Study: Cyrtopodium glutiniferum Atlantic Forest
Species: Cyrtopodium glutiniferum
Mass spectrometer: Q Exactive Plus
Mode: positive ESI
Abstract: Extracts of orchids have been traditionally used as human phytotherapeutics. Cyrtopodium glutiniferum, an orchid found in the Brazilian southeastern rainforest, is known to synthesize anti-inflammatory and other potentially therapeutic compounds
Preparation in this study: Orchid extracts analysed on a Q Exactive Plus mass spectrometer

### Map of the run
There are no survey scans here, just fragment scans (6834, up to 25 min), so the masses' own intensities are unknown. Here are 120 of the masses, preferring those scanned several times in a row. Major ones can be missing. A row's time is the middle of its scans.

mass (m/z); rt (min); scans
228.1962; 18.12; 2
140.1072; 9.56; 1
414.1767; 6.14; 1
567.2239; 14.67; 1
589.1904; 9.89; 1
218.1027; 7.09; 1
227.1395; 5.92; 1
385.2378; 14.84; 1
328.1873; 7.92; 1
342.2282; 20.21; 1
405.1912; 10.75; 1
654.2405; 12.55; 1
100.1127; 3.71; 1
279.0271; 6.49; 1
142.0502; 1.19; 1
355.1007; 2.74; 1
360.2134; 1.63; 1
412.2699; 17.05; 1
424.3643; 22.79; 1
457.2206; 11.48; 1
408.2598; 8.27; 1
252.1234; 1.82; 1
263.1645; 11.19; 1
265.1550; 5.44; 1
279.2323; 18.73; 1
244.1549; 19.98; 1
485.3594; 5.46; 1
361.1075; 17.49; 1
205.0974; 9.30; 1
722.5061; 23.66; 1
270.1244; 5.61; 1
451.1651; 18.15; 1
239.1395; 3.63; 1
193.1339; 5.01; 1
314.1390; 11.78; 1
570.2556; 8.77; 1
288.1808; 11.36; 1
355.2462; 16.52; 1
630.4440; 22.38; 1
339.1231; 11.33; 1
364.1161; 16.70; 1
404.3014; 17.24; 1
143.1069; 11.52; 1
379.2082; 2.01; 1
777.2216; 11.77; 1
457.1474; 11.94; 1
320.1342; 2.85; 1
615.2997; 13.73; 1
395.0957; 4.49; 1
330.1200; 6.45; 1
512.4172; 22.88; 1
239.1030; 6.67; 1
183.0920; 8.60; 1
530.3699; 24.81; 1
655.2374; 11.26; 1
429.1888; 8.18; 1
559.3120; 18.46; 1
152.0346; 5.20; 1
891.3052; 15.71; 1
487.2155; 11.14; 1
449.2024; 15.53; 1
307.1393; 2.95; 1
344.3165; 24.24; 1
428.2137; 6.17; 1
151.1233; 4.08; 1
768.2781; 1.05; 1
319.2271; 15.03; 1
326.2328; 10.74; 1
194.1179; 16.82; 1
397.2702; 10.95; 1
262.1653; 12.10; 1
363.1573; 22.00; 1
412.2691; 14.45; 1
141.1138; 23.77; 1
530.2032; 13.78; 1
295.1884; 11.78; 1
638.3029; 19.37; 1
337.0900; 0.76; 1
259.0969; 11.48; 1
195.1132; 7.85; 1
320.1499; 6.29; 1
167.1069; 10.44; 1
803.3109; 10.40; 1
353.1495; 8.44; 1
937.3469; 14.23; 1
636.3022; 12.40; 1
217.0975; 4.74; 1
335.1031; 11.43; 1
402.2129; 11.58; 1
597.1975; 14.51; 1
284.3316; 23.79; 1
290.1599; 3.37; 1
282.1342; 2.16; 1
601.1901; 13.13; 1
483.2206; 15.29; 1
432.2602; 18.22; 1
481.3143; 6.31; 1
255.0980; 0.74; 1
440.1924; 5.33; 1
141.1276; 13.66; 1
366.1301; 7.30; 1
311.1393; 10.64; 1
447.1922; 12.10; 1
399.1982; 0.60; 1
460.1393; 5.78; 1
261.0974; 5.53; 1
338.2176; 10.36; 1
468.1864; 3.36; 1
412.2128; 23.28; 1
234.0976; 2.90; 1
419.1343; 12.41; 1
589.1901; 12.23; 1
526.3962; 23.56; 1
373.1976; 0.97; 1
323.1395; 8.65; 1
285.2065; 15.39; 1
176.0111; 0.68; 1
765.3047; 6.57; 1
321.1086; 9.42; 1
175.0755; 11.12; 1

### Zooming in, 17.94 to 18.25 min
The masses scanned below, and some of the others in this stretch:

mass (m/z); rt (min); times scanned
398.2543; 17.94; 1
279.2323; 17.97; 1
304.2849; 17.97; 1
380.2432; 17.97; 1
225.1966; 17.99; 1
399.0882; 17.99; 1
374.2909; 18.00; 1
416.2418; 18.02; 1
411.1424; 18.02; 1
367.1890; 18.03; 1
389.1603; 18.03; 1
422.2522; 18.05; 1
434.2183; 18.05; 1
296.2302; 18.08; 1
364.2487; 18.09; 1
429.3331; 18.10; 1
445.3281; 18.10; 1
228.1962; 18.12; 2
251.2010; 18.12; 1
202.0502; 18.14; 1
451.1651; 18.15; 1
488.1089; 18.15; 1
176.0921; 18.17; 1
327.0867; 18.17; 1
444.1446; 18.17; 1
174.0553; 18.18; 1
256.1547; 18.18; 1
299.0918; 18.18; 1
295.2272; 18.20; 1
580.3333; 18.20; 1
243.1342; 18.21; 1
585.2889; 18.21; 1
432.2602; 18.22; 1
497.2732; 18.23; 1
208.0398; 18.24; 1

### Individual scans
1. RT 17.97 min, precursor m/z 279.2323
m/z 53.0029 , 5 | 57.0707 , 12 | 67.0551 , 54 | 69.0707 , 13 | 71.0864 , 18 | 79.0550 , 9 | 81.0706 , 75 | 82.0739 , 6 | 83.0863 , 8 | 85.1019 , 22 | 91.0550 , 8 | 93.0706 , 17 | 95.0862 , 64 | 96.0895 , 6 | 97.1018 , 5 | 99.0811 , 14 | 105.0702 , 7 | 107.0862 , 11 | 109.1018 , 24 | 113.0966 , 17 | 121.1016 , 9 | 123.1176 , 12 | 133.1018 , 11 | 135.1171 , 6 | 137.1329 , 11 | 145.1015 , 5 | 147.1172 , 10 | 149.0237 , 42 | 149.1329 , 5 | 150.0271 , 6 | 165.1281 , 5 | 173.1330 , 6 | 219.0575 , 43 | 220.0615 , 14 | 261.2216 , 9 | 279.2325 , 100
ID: Composition C18H31O2+; not identified further. Confidence 1.00. Class: Fatty Acyls.
Assigned peaks: 279.2325 precursor; 165.1281 C11H17O+; 149.1329 C11H17+; 147.1172 C11H15+; 145.1015 C11H13+; 137.1329 C10H17+; 135.1171 C10H15+; 133.1018 C10H13+; 123.1176 C9H15+; 121.1016 C9H13+; 113.0966 C7H13O+; 109.1018 C8H13+; 107.0862 C8H11+; 105.0702 C8H9+; 99.0811 C6H11O+; 97.1018 C7H13+; 95.0862 C7H11+; 93.0706 C7H9+; 91.0550 C7H7+; 85.1019 C6H13+; 83.0863 C6H11+; 81.0706 C6H9+; 79.0550 C6H7+; 71.0864 C5H11+; 69.0707 C5H9+; 67.0551 C5H7+; 57.0707 C4H9+; 53.0029 C3HO+

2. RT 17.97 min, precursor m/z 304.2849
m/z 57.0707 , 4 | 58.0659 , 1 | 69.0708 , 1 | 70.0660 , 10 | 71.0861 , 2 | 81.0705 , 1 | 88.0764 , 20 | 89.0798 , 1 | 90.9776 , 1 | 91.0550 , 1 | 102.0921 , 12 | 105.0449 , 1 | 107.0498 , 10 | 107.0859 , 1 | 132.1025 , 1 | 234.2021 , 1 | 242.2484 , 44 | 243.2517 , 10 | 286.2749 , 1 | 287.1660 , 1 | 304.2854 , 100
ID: Composition C17H38NO3+; not identified further. Confidence 1.00.
Assigned peaks: 304.2854 precursor; 242.2484 C15H32NO+; 57.0707 C4H9+

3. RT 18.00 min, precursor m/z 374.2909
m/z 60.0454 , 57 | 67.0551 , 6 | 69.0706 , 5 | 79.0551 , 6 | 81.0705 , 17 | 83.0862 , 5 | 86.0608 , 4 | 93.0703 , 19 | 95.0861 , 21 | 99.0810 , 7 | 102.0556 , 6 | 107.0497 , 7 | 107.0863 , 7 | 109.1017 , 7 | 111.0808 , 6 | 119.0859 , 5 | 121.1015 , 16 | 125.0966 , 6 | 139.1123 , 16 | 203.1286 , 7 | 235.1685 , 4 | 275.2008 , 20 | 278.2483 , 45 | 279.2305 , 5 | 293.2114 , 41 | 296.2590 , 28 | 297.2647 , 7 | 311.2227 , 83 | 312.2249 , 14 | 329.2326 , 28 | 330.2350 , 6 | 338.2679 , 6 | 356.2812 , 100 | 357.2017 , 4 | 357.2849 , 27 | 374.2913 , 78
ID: Likely formula C20H39NO5 ([M+H]+, ion C20H40NO5+). Confidence 0.94.
Assigned peaks: 374.2913 precursor; 356.2812 C20H38NO4+; 311.2227 C18H31O4+; 296.2590 C18H34NO2+; 278.2483 C18H32NO+; 203.1286 C10H19O4+; 139.1123 C9H15O+; 125.0966 C8H13O+; 121.1015 C9H13+; 119.0859 C9H11+; 111.0808 C7H11O+; 109.1017 C8H13+; 107.0863 C8H11+; 107.0497 C7H7O+; 102.0556 C4H8NO2+; 99.0810 C6H11O+; 95.0861 C7H11+; 93.0703 C7H9+; 86.0608 C4H8NO+; 83.0862 C6H11+; 81.0705 C6H9+; 79.0551 C6H7+; 69.0706 C5H9+; 67.0551 C5H7+; 60.0454 C2H6NO+

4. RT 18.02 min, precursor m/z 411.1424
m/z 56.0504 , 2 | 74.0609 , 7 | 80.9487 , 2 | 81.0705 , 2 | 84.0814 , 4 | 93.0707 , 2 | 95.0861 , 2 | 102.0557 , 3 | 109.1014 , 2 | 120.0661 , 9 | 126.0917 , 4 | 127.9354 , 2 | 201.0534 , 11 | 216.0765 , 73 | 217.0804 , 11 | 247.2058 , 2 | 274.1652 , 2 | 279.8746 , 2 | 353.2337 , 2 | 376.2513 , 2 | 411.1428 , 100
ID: Likely formula C21H24O7 ([M+Na]+, ion C21H24NaO7+). Confidence 0.93.
Assigned peaks: 411.1428 precursor; 216.0765 C11H13NaO3+•; 201.0534 C10H10NaO3+
Candidates for C21H24O7 [M+Na]+, with the chance of each: C=CCc1cc(OC)c(OC(C)C(O)c2cc(O)c3c(c2)OCO3)c(OC)c1 (in silico) (6%); C=CCc1cc(OC)c(OC(CO)C(=O)c2ccc(O)c(OC)c2)c(OC)c1 (in silico) (3%); C=CCc1cc(OC)c(OC(C)C(O)c2cc3c(cc2O)OCO3)c(OC)c1 (in silico) (3%); something else (88%)

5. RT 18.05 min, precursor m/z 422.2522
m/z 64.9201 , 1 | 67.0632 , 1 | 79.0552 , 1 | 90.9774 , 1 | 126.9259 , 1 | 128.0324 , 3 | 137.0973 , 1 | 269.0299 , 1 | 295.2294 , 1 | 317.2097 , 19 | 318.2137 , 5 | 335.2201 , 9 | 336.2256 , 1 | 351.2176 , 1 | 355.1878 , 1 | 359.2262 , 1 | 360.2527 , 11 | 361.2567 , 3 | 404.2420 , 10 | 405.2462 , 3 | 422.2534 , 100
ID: Likely formula C21H37NO6 ([M+Na]+, ion C21H37NNaO6+). Confidence 0.97.
Assigned peaks: 422.2534 precursor; 404.2420 C21H35NNaO5+; 360.2527 C20H35NNaO3+; 351.2176 C20H31O5+; 335.2201 C18H32NaO4+; 317.2097 C18H30NaO3+; 137.0973 C9H13O+; 128.0324 C3H7NNaO3+

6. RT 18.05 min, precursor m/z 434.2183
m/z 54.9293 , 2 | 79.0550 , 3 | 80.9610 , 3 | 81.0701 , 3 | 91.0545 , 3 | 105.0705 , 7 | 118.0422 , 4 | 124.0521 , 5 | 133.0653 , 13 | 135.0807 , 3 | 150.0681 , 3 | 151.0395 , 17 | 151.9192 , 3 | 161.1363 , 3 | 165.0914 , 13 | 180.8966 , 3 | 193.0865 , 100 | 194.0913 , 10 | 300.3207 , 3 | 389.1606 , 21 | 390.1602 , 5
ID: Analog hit: Fragransin B2 | COc1cc(C2OC(c3cc(OC)c(O)c(OC)c3)C(C)C2C)cc(OC)c1O | [M+CH3CN+H]+ | delta -12.0000 | -C. So [M+CH3CN+H]+ of C21H28O7. The link is tentative.
Assigned peaks: 193.0865 C11H13O3+; 165.0914 C10H13O2+; 135.0807 C9H11O+; 133.0653 C9H9O+; 105.0705 C8H9+; 91.0545 C7H7+; 79.0550 C6H7+

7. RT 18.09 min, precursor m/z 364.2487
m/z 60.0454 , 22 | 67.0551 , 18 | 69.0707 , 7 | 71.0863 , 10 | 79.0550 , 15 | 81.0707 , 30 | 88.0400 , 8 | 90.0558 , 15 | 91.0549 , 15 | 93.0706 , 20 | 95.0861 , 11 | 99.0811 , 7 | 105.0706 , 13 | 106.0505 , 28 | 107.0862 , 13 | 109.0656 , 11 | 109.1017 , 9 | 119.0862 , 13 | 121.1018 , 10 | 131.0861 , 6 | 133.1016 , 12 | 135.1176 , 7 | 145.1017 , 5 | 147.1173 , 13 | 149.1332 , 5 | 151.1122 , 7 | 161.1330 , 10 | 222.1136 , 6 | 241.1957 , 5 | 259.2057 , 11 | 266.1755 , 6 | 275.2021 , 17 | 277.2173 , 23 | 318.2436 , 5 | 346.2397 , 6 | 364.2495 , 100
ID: Level 3: related to FA 18:3 amide of serine, with -H2 (-2.0157 Da). Formula C21H33NO4, [M+H]+. The link is tentative.
Assigned peaks: 364.2495 precursor; 241.1957 C18H25+; 161.1330 C12H17+; 149.1332 C11H17+; 147.1173 C11H15+; 145.1017 C11H13+; 135.1176 C10H15+; 133.1016 C10H13+; 131.0861 C10H11+; 121.1018 C9H13+; 119.0862 C9H11+; 109.1017 C8H13+; 109.0656 C7H9O+; 107.0862 C8H11+; 106.0505 C3H8NO3+; 105.0706 C8H9+; 99.0811 C6H11O+; 95.0861 C7H11+; 93.0706 C7H9+; 91.0549 C7H7+; 88.0400 C3H6NO2+; 81.0707 C6H9+; 79.0550 C6H7+; 71.0863 C5H11+; 69.0707 C5H9+; 67.0551 C5H7+; 60.0454 C2H6NO+

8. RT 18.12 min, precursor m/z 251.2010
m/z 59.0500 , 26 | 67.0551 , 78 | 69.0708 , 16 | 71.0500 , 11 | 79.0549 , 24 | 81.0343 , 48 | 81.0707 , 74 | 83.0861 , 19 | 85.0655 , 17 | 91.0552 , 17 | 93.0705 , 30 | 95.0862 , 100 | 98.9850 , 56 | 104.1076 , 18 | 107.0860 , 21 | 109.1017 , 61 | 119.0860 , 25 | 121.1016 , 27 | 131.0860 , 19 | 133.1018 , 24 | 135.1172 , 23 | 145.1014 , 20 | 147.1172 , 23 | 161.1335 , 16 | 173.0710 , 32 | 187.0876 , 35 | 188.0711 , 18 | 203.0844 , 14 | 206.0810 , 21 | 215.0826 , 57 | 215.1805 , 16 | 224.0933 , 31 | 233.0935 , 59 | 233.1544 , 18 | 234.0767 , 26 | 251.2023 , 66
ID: Composition C16H27O2+; not identified further. Confidence 1.00.
Assigned peaks: 251.2023 precursor; 215.1805 C16H23+; 161.1335 C12H17+; 147.1172 C11H15+; 135.1172 C10H15+; 133.1018 C10H13+; 131.0860 C10H11+; 121.1016 C9H13+; 119.0860 C9H11+; 109.1017 C8H13+; 107.0860 C8H11+; 95.0862 C7H11+; 93.0705 C7H9+; 91.0552 C7H7+; 85.0655 C5H9O+; 83.0861 C6H11+; 81.0707 C6H9+; 81.0343 C5H5O+; 79.0549 C6H7+; 71.0500 C4H7O+; 69.0708 C5H9+; 67.0551 C5H7+; 59.0500 C3H7O+

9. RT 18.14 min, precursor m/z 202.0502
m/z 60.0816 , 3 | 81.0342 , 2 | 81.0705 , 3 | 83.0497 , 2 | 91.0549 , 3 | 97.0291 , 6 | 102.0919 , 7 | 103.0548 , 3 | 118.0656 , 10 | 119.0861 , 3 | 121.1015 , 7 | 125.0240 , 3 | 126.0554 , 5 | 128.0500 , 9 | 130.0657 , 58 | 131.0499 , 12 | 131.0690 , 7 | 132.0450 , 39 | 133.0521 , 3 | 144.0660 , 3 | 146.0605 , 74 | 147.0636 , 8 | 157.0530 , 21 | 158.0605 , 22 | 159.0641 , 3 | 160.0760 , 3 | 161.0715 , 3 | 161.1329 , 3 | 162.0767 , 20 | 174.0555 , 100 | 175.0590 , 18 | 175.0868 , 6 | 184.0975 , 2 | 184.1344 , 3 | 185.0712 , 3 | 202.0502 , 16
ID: Composition C11H8NO3+; not identified further. Confidence 1.00.
Assigned peaks: 202.0502 precursor; 174.0555 C10H8NO2+; 158.0605 C10H8NO+; 157.0530 C10H7NO+•; 146.0605 C9H8NO+; 132.0450 C8H6NO+; 131.0499 C9H7O+; 130.0657 C9H8N+; 128.0500 C9H6N+; 118.0656 C8H8N+; 97.0291 C5H5O2+

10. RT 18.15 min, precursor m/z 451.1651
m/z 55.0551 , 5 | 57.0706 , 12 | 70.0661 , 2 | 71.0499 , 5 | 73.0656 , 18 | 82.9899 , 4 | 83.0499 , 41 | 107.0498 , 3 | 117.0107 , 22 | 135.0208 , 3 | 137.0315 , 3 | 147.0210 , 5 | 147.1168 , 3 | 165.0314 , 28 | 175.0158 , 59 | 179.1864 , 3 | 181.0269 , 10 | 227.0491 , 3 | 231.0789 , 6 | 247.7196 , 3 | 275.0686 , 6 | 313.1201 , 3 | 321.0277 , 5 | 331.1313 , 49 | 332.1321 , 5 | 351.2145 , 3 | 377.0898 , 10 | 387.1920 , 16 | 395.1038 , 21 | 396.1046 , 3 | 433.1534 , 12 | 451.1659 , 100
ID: Best ion formula, uncertain: C19H33O8P2+. Confidence 0.61.
Assigned peaks: 451.1659 precursor; 395.1038 C15H25O8P2+; 231.0789 C10H16O4P+; 181.0269 C5H10O5P+; 175.0158 C6H8O4P+; 165.0314 C5H10O4P+; 147.1168 C11H15+; 147.0210 C5H8O3P+; 135.0208 C4H8O3P+; 107.0498 C7H7O+; 83.0499 C5H7O+; 82.9899 H4O3P+; 73.0656 C4H9O+; 71.0499 C4H7O+; 57.0706 C4H9+; 55.0551 C4H7+

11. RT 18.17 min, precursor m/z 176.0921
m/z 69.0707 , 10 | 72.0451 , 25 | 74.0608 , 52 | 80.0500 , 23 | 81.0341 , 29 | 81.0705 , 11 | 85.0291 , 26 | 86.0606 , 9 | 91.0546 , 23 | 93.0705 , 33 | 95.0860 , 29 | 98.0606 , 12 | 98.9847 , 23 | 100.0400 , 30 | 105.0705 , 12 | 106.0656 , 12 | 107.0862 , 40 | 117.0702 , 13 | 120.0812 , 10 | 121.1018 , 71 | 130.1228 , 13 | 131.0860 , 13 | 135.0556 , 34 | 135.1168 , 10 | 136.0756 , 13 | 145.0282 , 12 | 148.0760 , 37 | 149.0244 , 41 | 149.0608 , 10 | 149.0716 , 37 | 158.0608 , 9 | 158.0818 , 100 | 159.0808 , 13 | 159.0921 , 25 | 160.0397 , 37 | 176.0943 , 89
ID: Precursor loses H2O to 158.0818, C3H9NO2 to 85.0291. Small ions: 158.0818 C7H12NO3+, 107.0862 C8H11+, 100.0400 C4H6NO2+, 98.0606 C5H8NO+, 86.0606 C4H8NO+, 85.0291 C4H5O2+, 74.0608 C3H8NO+, 72.0451 C3H6NO+, 69.0707 C5H9+. No confident formula. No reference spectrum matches.

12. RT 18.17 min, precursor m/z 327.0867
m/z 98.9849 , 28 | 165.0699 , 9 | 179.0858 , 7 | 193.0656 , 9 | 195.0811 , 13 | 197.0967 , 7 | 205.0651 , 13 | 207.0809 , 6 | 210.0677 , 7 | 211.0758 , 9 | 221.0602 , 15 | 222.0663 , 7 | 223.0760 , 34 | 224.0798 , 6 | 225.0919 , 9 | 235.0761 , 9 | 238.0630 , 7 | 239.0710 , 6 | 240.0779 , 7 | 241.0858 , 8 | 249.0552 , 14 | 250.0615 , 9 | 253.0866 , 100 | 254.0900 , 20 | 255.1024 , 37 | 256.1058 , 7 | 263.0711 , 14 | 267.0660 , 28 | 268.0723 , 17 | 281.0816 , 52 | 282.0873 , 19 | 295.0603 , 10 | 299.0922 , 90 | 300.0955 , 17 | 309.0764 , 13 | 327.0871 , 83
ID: Composition C18H15O6+; not identified further. Confidence 1.00.
Assigned peaks: 327.0871 precursor; 309.0764 C18H13O5+; 299.0922 C17H15O5+; 281.0816 C17H13O4+; 267.0660 C16H11O4+; 263.0711 C17H11O3+; 255.1024 C16H15O3+; 253.0866 C16H13O3+; 249.0552 C16H9O3+; 239.0710 C15H11O3+; 235.0761 C16H11O2+; 225.0919 C15H13O2+; 223.0760 C15H11O2+; 221.0602 C15H9O2+; 211.0758 C14H11O2+; 207.0809 C15H11O+; 205.0651 C15H9O+; 197.0967 C14H13O+; 195.0811 C14H11O+; 193.0656 C14H9O+; 179.0858 C14H11+; 165.0699 C13H9+

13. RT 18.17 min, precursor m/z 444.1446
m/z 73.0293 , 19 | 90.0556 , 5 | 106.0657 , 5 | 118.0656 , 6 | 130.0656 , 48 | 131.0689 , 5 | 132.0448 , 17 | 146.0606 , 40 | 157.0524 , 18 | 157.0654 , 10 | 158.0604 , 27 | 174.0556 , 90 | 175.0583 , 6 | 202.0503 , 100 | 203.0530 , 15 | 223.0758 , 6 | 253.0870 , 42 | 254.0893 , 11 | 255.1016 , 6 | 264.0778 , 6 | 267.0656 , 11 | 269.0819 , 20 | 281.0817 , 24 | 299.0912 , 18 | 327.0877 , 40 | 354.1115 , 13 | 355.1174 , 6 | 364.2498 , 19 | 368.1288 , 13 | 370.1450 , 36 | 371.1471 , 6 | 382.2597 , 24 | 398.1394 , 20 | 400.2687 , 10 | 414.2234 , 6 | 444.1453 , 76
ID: Likely formula C26H21NO6 ([M+H]+, ion C26H22NO6+). Confidence 0.91.
Assigned peaks: 444.1453 precursor; 370.1450 C24H20NO3+; 354.1115 C20H18O6+•; 327.0877 C18H15O6+; 281.0817 C17H13O4+; 269.0819 C16H13O4+; 267.0656 C16H11O4+; 253.0870 C16H13O3+; 223.0758 C15H11O2+; 202.0503 C11H8NO3+; 174.0556 C10H8NO2+; 158.0604 C10H8NO+; 157.0654 C11H9O+; 157.0524 C10H7NO+•; 146.0606 C9H8NO+; 132.0448 C8H6NO+; 130.0656 C9H8N+; 118.0656 C8H8N+; 106.0657 C7H8N+; 90.0556 C3H8NO2+; 73.0293 C3H5O2+

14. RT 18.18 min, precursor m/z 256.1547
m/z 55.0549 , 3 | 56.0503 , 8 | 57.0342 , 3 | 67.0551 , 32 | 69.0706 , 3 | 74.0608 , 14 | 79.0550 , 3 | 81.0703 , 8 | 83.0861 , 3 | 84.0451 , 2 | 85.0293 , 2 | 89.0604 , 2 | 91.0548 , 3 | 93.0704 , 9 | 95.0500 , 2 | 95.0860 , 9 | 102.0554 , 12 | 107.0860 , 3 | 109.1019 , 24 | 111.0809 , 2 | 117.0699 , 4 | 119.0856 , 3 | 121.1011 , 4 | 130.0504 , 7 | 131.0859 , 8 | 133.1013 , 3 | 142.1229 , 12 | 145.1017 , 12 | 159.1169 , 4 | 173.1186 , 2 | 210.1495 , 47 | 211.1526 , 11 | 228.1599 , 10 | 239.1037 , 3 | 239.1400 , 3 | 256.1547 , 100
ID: Composition C13H22NO4+; not identified further. Confidence 0.99. Class: Carboxylic acids and derivatives.
Assigned peaks: 256.1547 precursor; 228.1599 C12H22NO3+; 210.1495 C12H20NO2+; 173.1186 C9H17O3+; 159.1169 C12H15+; 145.1017 C11H13+; 142.1229 C8H16NO+; 133.1013 C10H13+; 131.0859 C10H11+; 130.0504 C5H8NO3+; 121.1011 C9H13+; 119.0856 C9H11+; 117.0699 C9H9+; 111.0809 C7H11O+; 109.1019 C8H13+; 107.0860 C8H11+; 102.0554 C4H8NO2+; 95.0860 C7H11+; 95.0500 C6H7O+; 93.0704 C7H9+; 91.0548 C7H7+; 89.0604 C4H9O2+; 85.0293 C4H5O2+; 84.0451 C4H6NO+; 83.0861 C6H11+; 81.0703 C6H9+; 79.0550 C6H7+; 74.0608 C3H8NO+; 69.0706 C5H9+; 67.0551 C5H7+; 57.0342 C3H5O+; 56.0503 C3H6N+; 55.0549 C4H7+

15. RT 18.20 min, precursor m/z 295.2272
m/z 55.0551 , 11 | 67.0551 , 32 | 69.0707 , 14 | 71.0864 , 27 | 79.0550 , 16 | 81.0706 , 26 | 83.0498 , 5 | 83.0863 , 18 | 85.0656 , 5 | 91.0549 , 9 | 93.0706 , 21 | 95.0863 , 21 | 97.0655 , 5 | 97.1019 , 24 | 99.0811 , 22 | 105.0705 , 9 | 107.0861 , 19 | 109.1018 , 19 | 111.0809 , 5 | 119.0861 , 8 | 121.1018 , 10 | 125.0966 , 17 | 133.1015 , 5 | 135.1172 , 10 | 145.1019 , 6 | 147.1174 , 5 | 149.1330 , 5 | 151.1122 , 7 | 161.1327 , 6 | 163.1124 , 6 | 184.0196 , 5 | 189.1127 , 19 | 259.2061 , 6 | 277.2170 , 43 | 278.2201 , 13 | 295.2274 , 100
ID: Composition C18H31O3+; not identified further. Confidence 1.00.
Assigned peaks: 295.2274 precursor; 277.2170 C18H29O2+; 259.2061 C18H27O+; 163.1124 C11H15O+; 161.1327 C12H17+; 151.1122 C10H15O+; 149.1330 C11H17+; 147.1174 C11H15+; 145.1019 C11H13+; 135.1172 C10H15+; 133.1015 C10H13+; 125.0966 C8H13O+; 121.1018 C9H13+; 119.0861 C9H11+; 111.0809 C7H11O+; 109.1018 C8H13+; 107.0861 C8H11+; 105.0705 C8H9+; 99.0811 C6H11O+; 97.1019 C7H13+; 97.0655 C6H9O+; 95.0863 C7H11+; 93.0706 C7H9+; 91.0549 C7H7+; 85.0656 C5H9O+; 83.0863 C6H11+; 83.0498 C5H7O+; 81.0706 C6H9+; 79.0550 C6H7+; 71.0864 C5H11+; 69.0707 C5H9+; 67.0551 C5H7+; 55.0551 C4H7+

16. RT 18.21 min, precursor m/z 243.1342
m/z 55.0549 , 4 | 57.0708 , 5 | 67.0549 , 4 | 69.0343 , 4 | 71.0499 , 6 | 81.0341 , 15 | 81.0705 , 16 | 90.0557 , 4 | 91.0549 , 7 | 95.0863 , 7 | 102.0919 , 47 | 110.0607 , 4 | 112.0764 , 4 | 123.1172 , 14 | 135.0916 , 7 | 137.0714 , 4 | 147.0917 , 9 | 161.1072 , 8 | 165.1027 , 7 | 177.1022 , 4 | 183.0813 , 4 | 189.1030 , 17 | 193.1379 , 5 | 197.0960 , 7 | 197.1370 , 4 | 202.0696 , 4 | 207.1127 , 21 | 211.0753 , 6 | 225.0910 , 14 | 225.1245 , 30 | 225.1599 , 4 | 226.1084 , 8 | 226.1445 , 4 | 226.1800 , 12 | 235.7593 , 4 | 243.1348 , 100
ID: Composition C11H19N2O4+; not identified further. Confidence 0.98.
Assigned peaks: 243.1348 precursor; 226.1084 C11H16NO4+; 225.1245 C11H17N2O3+; 189.1030 C11H13N2O+; 177.1022 C10H13N2O+; 165.1027 C9H13N2O+; 161.1072 C10H13N2+; 147.0917 C9H11N2+; 137.0714 C7H9N2O+; 135.0916 C8H11N2+; 123.1172 C9H15+; 112.0764 C6H10NO+; 110.0607 C6H8NO+; 102.0919 C5H12NO+; 95.0863 C7H11+; 91.0549 C7H7+; 90.0557 C3H8NO2+; 81.0705 C6H9+; 81.0341 C5H5O+; 71.0499 C4H7O+; 69.0343 C4H5O+; 67.0549 C5H7+; 57.0708 C4H9+; 55.0549 C4H7+

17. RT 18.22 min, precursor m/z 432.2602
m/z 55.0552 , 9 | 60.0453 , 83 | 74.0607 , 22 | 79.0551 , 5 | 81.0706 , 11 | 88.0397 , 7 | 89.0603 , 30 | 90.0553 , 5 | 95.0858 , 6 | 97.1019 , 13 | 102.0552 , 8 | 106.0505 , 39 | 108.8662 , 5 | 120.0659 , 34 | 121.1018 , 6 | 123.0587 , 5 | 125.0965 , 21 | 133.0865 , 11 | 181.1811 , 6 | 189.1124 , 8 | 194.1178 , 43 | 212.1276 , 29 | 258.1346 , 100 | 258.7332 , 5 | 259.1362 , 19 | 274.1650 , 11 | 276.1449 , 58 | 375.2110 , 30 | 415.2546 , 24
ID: Likely formula C21H37NO8 ([M+H]+, ion C21H38NO8+). Confidence 0.98. Class: Carboxylic acids and derivatives.
Assigned peaks: 276.1449 C12H22NO6+; 258.1346 C12H20NO5+; 194.1178 C11H16NO2+; 189.1124 C9H17O4+; 133.0865 C6H13O3+; 125.0965 C8H13O+; 121.1018 C9H13+; 120.0659 C4H10NO3+; 106.0505 C3H8NO3+; 102.0552 C4H8NO2+; 97.1019 C7H13+; 95.0858 C7H11+; 90.0553 C3H8NO2+; 89.0603 C4H9O2+; 88.0397 C3H6NO2+; 81.0706 C6H9+; 79.0551 C6H7+; 74.0607 C3H8NO+; 60.0453 C2H6NO+; 55.0552 C4H7+

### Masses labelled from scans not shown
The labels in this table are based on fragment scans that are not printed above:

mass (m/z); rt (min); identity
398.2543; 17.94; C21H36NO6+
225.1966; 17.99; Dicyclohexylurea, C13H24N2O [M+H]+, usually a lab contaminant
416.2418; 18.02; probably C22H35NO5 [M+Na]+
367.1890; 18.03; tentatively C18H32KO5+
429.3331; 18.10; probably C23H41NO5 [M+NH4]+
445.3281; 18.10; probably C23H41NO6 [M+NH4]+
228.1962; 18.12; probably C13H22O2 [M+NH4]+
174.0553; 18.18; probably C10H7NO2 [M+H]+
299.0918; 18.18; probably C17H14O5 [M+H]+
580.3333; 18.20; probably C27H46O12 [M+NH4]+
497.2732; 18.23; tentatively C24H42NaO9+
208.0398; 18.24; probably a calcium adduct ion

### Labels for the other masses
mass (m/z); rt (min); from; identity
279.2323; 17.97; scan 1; C18H31O2+
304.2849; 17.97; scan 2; C17H38NO3+
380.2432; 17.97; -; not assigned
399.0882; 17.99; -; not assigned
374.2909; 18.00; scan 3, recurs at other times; probably C20H39NO5 [M+H]+ (perhaps background, or a peak's tail)
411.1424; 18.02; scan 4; probably C21H24O7 [M+Na]+
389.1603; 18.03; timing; probably [M+H]+ of the molecule that gives 411.1424 (C21H24O7)
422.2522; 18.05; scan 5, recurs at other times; probably C21H37NO6 [M+Na]+ (perhaps background, or a peak's tail)
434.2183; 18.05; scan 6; probably C21H28O7 [M+CH3CN+H]+
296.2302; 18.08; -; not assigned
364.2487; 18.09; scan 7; probably C21H33NO4 [M+H]+
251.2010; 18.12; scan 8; C16H27O2+
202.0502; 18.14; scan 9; C11H8NO3+
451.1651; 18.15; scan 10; tentatively C19H33O8P2+
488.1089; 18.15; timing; probably [M+2Na-H]+ of the molecule that gives 444.1446 (C26H21NO6)
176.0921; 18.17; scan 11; not assigned
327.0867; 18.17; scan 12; C18H15O6+
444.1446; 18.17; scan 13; probably C26H21NO6 [M+H]+
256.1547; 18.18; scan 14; C13H22NO4+
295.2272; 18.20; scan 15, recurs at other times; C18H31O3+ (perhaps background, or a peak's tail)
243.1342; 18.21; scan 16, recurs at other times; C11H19N2O4+ (perhaps background, or a peak's tail)
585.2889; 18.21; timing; probably [M+Na]+ of the molecule that gives 580.3333 (C27H46O12)
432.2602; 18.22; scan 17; probably C21H37NO8 [M+H]+

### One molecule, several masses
- At 18.02 min, 2 masses probably come from one molecule, C21H24O7: 411.1424 [M+Na]+ and 389.1603 [M+H]+.
- At 18.17 min, 2 masses probably come from one molecule, C26H21NO6: 444.1446 [M+H]+ and 488.1089 [M+2Na-H]+.
- At 18.20 min, 2 masses probably come from one molecule, C27H46O12: 580.3333 [M+NH4]+ and 585.2889 [M+Na]+.